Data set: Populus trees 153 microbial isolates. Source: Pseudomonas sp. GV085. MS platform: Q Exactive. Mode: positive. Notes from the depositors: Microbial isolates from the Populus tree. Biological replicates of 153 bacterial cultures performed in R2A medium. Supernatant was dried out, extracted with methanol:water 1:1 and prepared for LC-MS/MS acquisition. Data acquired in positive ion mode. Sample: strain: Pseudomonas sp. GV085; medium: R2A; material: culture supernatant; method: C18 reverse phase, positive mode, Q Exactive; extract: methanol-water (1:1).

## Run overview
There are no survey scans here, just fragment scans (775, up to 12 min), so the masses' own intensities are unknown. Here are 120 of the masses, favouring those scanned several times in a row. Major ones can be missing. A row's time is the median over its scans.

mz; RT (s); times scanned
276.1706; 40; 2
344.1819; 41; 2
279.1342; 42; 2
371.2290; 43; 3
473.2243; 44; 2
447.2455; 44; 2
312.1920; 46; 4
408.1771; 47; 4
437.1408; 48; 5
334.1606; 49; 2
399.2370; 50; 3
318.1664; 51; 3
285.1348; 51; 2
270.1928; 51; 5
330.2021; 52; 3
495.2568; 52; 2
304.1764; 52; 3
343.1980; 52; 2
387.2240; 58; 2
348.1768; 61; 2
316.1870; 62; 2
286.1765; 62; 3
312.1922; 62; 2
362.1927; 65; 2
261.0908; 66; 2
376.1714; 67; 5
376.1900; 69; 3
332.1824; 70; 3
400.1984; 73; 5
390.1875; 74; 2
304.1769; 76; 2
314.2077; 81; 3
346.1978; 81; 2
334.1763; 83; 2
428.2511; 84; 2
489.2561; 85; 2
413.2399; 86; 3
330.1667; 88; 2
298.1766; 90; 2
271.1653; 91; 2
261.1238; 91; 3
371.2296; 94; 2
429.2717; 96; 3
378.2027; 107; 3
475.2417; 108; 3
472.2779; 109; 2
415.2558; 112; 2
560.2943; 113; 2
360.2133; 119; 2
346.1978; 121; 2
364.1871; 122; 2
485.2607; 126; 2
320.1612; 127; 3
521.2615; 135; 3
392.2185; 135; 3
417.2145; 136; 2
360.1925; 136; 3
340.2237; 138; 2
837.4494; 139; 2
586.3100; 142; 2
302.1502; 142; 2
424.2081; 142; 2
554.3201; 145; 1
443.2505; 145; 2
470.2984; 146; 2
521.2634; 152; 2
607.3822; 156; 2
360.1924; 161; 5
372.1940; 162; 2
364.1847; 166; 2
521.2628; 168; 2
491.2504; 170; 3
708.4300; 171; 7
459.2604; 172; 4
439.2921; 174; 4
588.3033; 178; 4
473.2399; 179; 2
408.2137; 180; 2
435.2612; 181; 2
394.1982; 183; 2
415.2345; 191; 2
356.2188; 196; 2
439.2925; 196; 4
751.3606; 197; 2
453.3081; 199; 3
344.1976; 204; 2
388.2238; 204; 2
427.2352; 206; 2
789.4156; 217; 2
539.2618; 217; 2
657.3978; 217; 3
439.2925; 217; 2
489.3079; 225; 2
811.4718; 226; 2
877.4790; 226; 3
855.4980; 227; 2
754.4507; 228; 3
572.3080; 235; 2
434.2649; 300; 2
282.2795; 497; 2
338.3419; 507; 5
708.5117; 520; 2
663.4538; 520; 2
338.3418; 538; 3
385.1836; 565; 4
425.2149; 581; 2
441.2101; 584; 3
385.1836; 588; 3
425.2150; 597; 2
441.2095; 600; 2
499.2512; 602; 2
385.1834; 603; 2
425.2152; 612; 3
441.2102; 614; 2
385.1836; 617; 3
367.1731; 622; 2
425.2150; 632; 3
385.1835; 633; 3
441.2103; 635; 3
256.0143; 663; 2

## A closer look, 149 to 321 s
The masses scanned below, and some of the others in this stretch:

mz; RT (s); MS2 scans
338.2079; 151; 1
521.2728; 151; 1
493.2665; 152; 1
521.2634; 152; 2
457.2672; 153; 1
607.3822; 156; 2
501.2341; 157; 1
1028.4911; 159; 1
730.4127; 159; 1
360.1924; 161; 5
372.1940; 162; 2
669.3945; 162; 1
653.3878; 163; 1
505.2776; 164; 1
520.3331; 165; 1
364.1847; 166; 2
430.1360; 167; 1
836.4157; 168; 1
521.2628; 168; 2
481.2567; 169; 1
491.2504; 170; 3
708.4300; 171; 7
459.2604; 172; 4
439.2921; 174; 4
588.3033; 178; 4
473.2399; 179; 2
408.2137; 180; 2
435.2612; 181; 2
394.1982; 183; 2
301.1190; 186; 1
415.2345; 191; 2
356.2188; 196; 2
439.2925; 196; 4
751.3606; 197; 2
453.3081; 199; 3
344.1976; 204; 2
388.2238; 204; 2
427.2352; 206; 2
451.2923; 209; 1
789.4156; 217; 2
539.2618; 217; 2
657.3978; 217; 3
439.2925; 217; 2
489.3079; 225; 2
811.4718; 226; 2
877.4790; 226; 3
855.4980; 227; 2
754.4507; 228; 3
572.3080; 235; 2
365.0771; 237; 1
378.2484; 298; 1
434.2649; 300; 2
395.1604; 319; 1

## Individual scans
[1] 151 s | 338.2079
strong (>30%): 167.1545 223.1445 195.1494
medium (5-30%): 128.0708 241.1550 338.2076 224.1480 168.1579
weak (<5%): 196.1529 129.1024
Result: Ion C17H28N3O4+, likely [M+H]+ of C17H27N3O4; structure open. Class: Carboxylic acids and derivatives.
Peaks: m/z 338.2076 C17H28N3O4+ (precursor); m/z 241.1550 C12H21N2O3+ (loss of C5H7NO); m/z 223.1445 C12H19N2O2+ (loss of C5H9NO2); m/z 195.1494 C11H19N2O+ (loss of C6H9NO3); m/z 167.1545 C10H19N2+ (loss of C7H9NO4); m/z 128.0708 C6H10NO2+

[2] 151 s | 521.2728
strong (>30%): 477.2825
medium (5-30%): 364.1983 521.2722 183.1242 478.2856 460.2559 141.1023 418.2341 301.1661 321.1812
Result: Best ion formula, uncertain: C24H37N6O7+.
Peaks: m/z 521.2722 C24H37N6O7+ (precursor); m/z 477.2825 C23H37N6O5+ (loss of CO2); m/z 460.2559 C23H34N5O5+ (loss of CH3NO2); m/z 418.2341 C22H32N3O5+ (loss of C2H5N3O2); m/z 364.1983 C17H26N5O4+ (loss of C7H11NO3); m/z 321.1812 C17H25N2O4+; m/z 301.1661 C16H21N4O2+; m/z 183.1242 C8H15N4O+; m/z 141.1023 C7H13N2O+

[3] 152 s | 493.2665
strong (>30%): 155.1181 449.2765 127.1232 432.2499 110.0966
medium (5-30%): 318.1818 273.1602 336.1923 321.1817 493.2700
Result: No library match. Ranked ion formulas (unconfirmed): C24H37N4O7+, score 0.16. Mass differences fit CO2 to 449.2765. Small ions: 155.1181 C8H15N2O+, 127.1232 C7H15N2+, 110.0966 C7H12N+.

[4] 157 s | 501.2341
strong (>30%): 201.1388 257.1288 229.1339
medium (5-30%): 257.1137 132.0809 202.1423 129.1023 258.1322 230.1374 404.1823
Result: Best ion formula, uncertain: C25H33N4O7+.
Peaks: m/z 404.1823 C20H26N3O6+ (loss of C5H7NO); m/z 257.1288 C15H17N2O2+; m/z 257.1137 C11H17N2O5+; m/z 229.1339 C14H17N2O+; m/z 201.1388 C13H17N2+; m/z 132.0809 C9H10N+

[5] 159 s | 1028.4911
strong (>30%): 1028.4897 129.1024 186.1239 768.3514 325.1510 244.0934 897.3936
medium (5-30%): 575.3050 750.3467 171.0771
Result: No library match. Formula: undetermined. Small ions: 171.0771 C7H11N2O3+.

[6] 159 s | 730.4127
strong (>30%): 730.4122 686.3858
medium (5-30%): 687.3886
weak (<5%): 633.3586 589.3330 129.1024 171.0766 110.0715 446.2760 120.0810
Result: Likely CC(C)C(NC(=O)C(NC(=O)C1CCCN1C(=O)C(N)C(C)O)C(C)C)C(=O)NC(C(=O)N1CCCC1C(=O)N1CCCC1C(=O)O)C(C)C or a close isomer (C34H57N7O9, [M+Na]+). Class: Polypeptides. This ion alone may not settle the call.

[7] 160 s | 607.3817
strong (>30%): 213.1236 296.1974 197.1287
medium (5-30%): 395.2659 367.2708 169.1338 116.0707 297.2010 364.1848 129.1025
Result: [M+H]+ of C30H50N6O7; a weak lead is CC(C)C(NC(=O)C1CCCN1)C(=O)NC(C(=O)NC(C(=O)N1CCCC1C(=O)N1CCCC1C(=O)O)C(C)C)C(C)C or something close to it.
Peaks: m/z 395.2659 C20H35N4O4+; m/z 296.1974 C15H26N3O3+; m/z 213.1236 C10H17N2O3+; m/z 197.1287 C10H17N2O2+; m/z 169.1338 C9H17N2O+; m/z 116.0707 C5H10NO2+

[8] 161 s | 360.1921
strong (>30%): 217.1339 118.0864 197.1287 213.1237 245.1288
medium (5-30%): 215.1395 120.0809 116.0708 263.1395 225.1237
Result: [M+H]+ of C19H25N3O4; a weak lead is Pro-Phe-Pro, O=C(NC(Cc1ccccc1)C(=O)N1CCCC1C(=O)O)C1CCCN1 or something close to it. Class: Polypeptides.
Peaks: m/z 263.1395 C14H19N2O3+ (loss of C5H7NO); m/z 245.1288 C14H17N2O2+ (loss of C5H9NO2); m/z 225.1237 C11H17N2O3+ (loss of C8H9NO); m/z 217.1339 C13H17N2O+ (loss of C6H9NO3); m/z 215.1395 C10H19N2O3+ (loss of C9H7NO); m/z 213.1237 C10H17N2O3+ (loss of C9H9NO); m/z 197.1287 C10H17N2O2+ (loss of C9H9NO2); m/z 118.0864 C5H12NO2+; m/z 116.0708 C5H10NO2+
Structure candidates for C19H25N3O4 [M+H]+, most likely first: Pro-Phe-Pro, O=C(NC(Cc1ccccc1)C(=O)N1CCCC1C(=O)O)C1CCCN1 (28%); Phe-Pro-Pro, NC(Cc1ccccc1)C(=O)N1CCCC1C(=O)N1CCCC1C(=O)O (22%); something else (50%)

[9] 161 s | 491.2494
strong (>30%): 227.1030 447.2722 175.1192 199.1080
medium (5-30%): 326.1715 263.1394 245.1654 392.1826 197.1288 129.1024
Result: Ion C24H35N4O7+, likely [M+H]+ of C24H34N4O7; structure open.
Peaks: m/z 392.1826 C19H26N3O6+ (loss of C5H9NO); m/z 326.1715 C15H24N3O5+ (loss of C9H11NO2); m/z 263.1394 C14H19N2O3+; m/z 245.1654 C15H21N2O+; m/z 227.1030 C10H15N2O4+; m/z 199.1080 C9H15N2O3+; m/z 197.1288 C10H17N2O2+; m/z 175.1192 C6H15N4O2+

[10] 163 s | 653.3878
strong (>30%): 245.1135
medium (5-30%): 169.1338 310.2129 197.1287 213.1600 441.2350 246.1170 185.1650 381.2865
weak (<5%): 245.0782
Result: [M+H]+ of C31H52N6O9; a weak lead is CC(C)CC(NC(=O)C(N)C(C)C)C(=O)N1CCCC1C(=O)NC(C(=O)N1CCCC1C(=O)NC(CCC(=O)O)C(=O)O)C(C)C or something close to it.
Peaks: m/z 441.2350 C20H33N4O7+; m/z 310.2129 C16H28N3O3+; m/z 245.1135 C10H17N2O5+; m/z 245.0782 C10H9N6O2+; m/z 213.1600 C11H21N2O2+; m/z 197.1287 C10H17N2O2+; m/z 185.1650 C10H21N2O+; m/z 169.1338 C9H17N2O+

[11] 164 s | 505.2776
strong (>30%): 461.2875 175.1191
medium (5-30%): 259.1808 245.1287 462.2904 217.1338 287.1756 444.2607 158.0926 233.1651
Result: Best ion formula, uncertain: C22H39N4O9+. What was isolated is the M+2 isotope of that ion.

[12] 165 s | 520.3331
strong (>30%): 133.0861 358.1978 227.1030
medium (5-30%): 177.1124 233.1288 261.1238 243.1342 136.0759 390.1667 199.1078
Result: Likely undecaethylene glycol, OCCOCCOCCOCCOCCOCCOCCOCCOCCOCCOCCO or a close isomer (C22H46O12, [M+NH4]+). Some main peaks are unassigned, so the spectrum may be mixed.

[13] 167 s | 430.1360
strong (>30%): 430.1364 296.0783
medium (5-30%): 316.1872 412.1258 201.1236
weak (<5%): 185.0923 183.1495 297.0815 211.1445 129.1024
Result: [M+H]+ of C19H19N5O7; best candidate, uncertain: O=c1[nH]c(=O)c2nc(-c3c[nH]c4ccccc34)c(=O)n(CC(O)C(O)C(O)CO)c2[nH]1.
Peaks: m/z 430.1364 C19H20N5O7+ (precursor); m/z 412.1258 C19H18N5O6+ (loss of H2O); m/z 296.0783 C14H10N5O3+ (loss of C5H10O4); m/z 185.0923 C8H13N2O3+
Structure candidates for C19H19N5O7 [M+H]+, most likely first: O=c1[nH]c(=O)c2nc(-c3c[nH]c4ccccc34)c(=O)n(CC(O)C(O)C(O)CO)c2[nH]1 (55%); something else (45%)

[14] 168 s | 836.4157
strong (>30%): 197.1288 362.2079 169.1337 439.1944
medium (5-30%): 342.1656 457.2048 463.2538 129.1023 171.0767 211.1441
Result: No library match. Formula: undetermined. Small ions: 171.0767 C7H11N2O3+, 169.1337 C9H17N2O+.

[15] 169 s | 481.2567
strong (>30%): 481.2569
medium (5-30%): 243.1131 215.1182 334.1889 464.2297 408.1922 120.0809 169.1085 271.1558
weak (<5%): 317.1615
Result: Best ion formula, uncertain: C25H33N6O4+.
Peaks: m/z 481.2569 C25H33N6O4+ (precursor); m/z 464.2297 C25H30N5O4+ (loss of NH3); m/z 408.1922 C23H26N3O4+ (loss of C2H7N3); m/z 317.1615 C16H21N4O3+ (loss of C9H12N2O); m/z 271.1558 C15H19N4O+; m/z 243.1131 C14H15N2O2+; m/z 215.1182 C13H15N2O+; m/z 169.1085 C7H13N4O+

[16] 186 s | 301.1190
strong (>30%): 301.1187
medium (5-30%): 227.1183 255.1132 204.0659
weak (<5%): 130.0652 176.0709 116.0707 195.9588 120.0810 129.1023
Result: Ion C16H17N2O4+, likely [M+H]+ of C16H16N2O4; structure open.
Peaks: m/z 301.1187 C16H17N2O4+ (precursor); m/z 255.1132 C15H15N2O2+ (loss of CH2O2); m/z 227.1183 C14H15N2O+ (loss of C2H2O3); m/z 204.0659 C11H10NO3+ (loss of C5H7NO); m/z 176.0709 C10H10NO2+ (loss of C6H7NO2); m/z 130.0652 C9H8N+ (loss of C7H9NO4); m/z 116.0707 C5H10NO2+ (loss of C11H7NO2)

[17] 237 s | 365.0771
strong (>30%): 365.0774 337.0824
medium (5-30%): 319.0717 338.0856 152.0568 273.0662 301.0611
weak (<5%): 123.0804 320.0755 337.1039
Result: Ion C19H13N2O6+, likely [M+H]+ of C19H12N2O6; structure open.
Peaks: m/z 365.0774 C19H13N2O6+ (precursor); m/z 337.0824 C18H13N2O5+ (loss of CO); m/z 319.0717 C18H11N2O4+ (loss of CH2O2); m/z 273.0662 C17H9N2O2+ (loss of C2H4O4)

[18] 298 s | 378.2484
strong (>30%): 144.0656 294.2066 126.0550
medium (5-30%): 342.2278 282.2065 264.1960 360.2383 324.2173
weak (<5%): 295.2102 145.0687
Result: Ion C18H36NO7+, likely [M+H]+ of C18H35NO7; structure open.
Peaks: m/z 360.2383 C18H34NO6+ (loss of H2O); m/z 342.2278 C18H32NO5+ (loss of 2 H2O); m/z 324.2173 C18H30NO4+ (loss of 3 H2O); m/z 294.2066 C17H28NO3+; m/z 282.2065 C16H28NO3+; m/z 264.1960 C16H26NO2+; m/z 144.0656 C6H10NO3+; m/z 126.0550 C6H8NO2+
Structure candidates for C18H35NO7 [M+H]+, most likely first: CCCCCCCCCC(O)CC(=O)NC1C(O)OC(CO)C(O)C1O (in silico) (15%); CCCCCCCCCC(O)CC(=O)NC(C=O)C(O)C(O)C(O)CO (9%); CCCCCCCCCCC(O)C(=O)NC1C(O)OC(CO)C(O)C1O (in silico) (3%); something else (73%)

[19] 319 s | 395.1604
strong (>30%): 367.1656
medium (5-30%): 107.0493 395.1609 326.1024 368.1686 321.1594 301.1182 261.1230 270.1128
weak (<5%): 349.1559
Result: Ion C22H23N2O5+, likely [M+H]+ of C22H22N2O5; structure open.
Peaks: m/z 395.1609 C22H23N2O5+ (precursor); m/z 367.1656 C21H23N2O4+ (loss of CO); m/z 349.1559 C21H21N2O3+ (loss of CH2O2); m/z 326.1024 C18H16NO5+ (loss of C4H7N); m/z 321.1594 C20H21N2O2+ (loss of C2H2O3); m/z 301.1182 C16H17N2O4+ (loss of C6H6O); m/z 270.1128 C16H16NO3+ (loss of C6H7NO2); m/z 261.1230 C14H17N2O3+ (loss of C8H6O2); m/z 107.0493 C7H7O+

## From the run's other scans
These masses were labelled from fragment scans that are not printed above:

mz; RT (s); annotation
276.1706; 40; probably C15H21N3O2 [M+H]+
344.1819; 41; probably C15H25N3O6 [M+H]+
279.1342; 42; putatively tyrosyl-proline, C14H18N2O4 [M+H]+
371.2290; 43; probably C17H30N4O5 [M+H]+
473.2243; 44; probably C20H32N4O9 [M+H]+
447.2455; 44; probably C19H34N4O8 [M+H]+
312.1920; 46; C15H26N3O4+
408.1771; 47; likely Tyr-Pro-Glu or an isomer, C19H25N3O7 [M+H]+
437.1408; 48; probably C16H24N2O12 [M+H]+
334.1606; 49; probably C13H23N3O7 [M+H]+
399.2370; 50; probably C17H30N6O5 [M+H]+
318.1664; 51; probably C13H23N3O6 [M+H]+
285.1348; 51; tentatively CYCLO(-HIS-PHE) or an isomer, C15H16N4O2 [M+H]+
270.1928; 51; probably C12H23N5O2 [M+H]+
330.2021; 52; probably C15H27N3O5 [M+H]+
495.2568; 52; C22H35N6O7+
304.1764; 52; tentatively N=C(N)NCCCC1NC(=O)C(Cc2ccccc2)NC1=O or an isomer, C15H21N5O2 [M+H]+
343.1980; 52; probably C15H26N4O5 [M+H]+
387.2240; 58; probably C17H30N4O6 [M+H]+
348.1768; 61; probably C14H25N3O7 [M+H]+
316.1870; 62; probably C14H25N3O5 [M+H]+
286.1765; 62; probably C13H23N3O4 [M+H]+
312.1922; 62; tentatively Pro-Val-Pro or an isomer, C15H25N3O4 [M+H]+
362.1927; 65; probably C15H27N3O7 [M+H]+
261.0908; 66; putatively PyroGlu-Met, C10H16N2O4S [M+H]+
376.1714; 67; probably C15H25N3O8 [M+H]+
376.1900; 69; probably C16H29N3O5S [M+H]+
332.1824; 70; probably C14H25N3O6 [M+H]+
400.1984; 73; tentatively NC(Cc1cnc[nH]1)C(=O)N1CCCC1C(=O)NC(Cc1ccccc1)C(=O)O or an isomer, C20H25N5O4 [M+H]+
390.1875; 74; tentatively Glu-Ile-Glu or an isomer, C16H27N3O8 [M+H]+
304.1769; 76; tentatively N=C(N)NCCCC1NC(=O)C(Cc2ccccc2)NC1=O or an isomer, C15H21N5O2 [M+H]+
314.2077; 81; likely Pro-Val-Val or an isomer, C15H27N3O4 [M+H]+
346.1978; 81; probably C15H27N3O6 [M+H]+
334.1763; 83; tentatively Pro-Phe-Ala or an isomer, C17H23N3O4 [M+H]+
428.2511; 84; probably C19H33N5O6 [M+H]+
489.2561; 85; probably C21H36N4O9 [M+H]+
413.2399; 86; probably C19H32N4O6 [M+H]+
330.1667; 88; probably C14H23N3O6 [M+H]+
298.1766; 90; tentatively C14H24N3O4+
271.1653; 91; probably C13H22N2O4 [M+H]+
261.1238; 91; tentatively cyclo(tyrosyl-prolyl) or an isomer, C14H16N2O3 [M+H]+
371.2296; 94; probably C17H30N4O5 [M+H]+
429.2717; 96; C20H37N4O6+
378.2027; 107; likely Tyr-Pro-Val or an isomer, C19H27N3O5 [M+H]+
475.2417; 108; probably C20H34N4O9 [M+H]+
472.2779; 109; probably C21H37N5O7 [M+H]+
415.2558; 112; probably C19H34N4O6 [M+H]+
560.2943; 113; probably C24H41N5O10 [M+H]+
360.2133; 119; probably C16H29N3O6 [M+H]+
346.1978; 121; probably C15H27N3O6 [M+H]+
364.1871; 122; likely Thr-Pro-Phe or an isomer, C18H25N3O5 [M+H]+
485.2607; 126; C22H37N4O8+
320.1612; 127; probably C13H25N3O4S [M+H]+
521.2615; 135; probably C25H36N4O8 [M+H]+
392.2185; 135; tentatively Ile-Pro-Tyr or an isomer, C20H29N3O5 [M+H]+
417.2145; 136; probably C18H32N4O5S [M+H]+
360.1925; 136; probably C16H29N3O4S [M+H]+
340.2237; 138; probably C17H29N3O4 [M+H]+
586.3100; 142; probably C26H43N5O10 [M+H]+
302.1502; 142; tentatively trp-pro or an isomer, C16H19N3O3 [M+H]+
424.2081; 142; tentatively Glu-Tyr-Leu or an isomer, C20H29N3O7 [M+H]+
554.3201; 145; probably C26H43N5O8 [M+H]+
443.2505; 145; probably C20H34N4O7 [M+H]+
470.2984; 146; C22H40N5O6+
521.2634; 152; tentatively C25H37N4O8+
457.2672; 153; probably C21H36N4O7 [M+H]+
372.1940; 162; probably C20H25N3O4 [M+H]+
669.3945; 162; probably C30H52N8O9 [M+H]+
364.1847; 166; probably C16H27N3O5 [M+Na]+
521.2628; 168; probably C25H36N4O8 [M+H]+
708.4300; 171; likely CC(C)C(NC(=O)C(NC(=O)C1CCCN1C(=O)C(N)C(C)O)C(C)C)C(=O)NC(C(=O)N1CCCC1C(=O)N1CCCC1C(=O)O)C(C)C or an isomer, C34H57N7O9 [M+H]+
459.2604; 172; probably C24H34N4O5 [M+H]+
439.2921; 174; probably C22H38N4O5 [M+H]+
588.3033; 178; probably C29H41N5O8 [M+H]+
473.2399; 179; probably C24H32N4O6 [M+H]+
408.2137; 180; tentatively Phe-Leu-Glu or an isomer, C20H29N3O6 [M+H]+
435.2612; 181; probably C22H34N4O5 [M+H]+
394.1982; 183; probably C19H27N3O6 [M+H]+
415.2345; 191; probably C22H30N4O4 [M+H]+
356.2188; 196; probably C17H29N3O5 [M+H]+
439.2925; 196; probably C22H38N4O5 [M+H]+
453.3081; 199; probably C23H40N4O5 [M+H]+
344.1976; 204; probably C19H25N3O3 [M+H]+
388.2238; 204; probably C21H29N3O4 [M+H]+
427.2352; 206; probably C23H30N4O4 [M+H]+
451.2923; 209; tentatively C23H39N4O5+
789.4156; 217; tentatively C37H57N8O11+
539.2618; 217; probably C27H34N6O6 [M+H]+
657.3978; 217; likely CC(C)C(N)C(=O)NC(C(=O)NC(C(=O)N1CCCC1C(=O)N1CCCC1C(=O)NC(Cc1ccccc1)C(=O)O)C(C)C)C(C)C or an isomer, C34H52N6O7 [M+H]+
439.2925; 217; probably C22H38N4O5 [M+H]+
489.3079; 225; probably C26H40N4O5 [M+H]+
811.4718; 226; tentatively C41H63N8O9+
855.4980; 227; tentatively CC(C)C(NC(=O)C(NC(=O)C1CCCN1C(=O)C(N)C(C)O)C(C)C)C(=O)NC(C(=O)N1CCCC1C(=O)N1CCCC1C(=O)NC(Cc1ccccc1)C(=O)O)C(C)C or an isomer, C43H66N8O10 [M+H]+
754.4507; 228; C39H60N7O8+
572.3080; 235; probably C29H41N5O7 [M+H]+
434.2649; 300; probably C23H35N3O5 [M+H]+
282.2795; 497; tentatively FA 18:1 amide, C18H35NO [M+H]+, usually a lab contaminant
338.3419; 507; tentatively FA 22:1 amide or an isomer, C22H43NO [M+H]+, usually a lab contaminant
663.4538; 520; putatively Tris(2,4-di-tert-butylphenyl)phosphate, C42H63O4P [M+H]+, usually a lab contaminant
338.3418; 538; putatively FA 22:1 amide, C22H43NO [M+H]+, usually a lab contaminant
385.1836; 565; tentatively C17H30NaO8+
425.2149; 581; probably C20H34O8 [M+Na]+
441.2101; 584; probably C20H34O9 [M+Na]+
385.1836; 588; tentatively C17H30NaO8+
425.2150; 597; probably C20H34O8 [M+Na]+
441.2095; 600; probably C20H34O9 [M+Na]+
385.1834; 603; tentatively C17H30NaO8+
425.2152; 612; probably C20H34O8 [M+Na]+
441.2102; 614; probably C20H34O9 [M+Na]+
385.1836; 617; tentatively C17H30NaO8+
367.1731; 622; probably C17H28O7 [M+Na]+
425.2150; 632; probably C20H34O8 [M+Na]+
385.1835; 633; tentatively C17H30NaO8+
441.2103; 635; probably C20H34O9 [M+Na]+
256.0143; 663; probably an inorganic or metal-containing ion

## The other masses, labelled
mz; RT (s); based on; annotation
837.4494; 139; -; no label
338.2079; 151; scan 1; probably C17H27N3O4 [M+H]+
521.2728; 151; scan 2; tentatively C24H37N6O7+
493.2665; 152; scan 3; no label
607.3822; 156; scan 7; tentatively CC(C)C(NC(=O)C1CCCN1)C(=O)NC(C(=O)NC(C(=O)N1CCCC1C(=O)N1CCCC1C(=O)O)C(C)C)C(C)C or an isomer, C30H50N6O7 [M+H]+
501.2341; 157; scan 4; tentatively C25H33N4O7+
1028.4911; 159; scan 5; no label
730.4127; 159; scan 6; likely CC(C)C(NC(=O)C(NC(=O)C1CCCN1C(=O)C(N)C(C)O)C(C)C)C(=O)NC(C(=O)N1CCCC1C(=O)N1CCCC1C(=O)O)C(C)C or an isomer, C34H57N7O9 [M+Na]+
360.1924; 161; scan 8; tentatively Pro-Phe-Pro or an isomer, C19H25N3O4 [M+H]+
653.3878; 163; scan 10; tentatively CC(C)CC(NC(=O)C(N)C(C)C)C(=O)N1CCCC1C(=O)NC(C(=O)N1CCCC1C(=O)NC(CCC(=O)O)C(=O)O)C(C)C or an isomer, C31H52N6O9 [M+H]+
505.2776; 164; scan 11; perhaps an isotope peak of C22H39N4O9+
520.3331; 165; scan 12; likely undecaethylene glycol or an isomer, C22H46O12 [M+NH4]+ (the spectrum may be mixed), usually a lab contaminant
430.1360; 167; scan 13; tentatively O=c1[nH]c(=O)c2nc(-c3c[nH]c4ccccc34)c(=O)n(CC(O)C(O)C(O)CO)c2[nH]1, C19H19N5O7 [M+H]+
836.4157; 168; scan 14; no label
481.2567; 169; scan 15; tentatively C25H33N6O4+
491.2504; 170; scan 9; probably C24H34N4O7 [M+H]+
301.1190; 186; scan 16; probably C16H16N2O4 [M+H]+
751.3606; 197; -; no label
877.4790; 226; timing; probably [M+Na]+ of the molecule that gives 855.4980 (C43H66N8O10)
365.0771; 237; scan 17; probably C19H12N2O6 [M+H]+
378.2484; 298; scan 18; probably C18H35NO7 [M+H]+
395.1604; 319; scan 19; probably C22H22N2O5 [M+H]+
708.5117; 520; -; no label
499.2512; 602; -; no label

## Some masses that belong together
- At 227 s, 2 masses probably come from one molecule, tentatively CC(C)C(NC(=O)C(NC(=O)C1CCCN1C(=O)C(N)C(C)O)C(C)C)C(=O)NC(C(=O)N1CCCC1C(=O)N1CCCC1C(=O)NC(Cc1ccccc1)C(=O)O)C(C)C or an isomer (C43H66N8O10): 855.4980 [M+H]+ and 877.4790 [M+Na]+.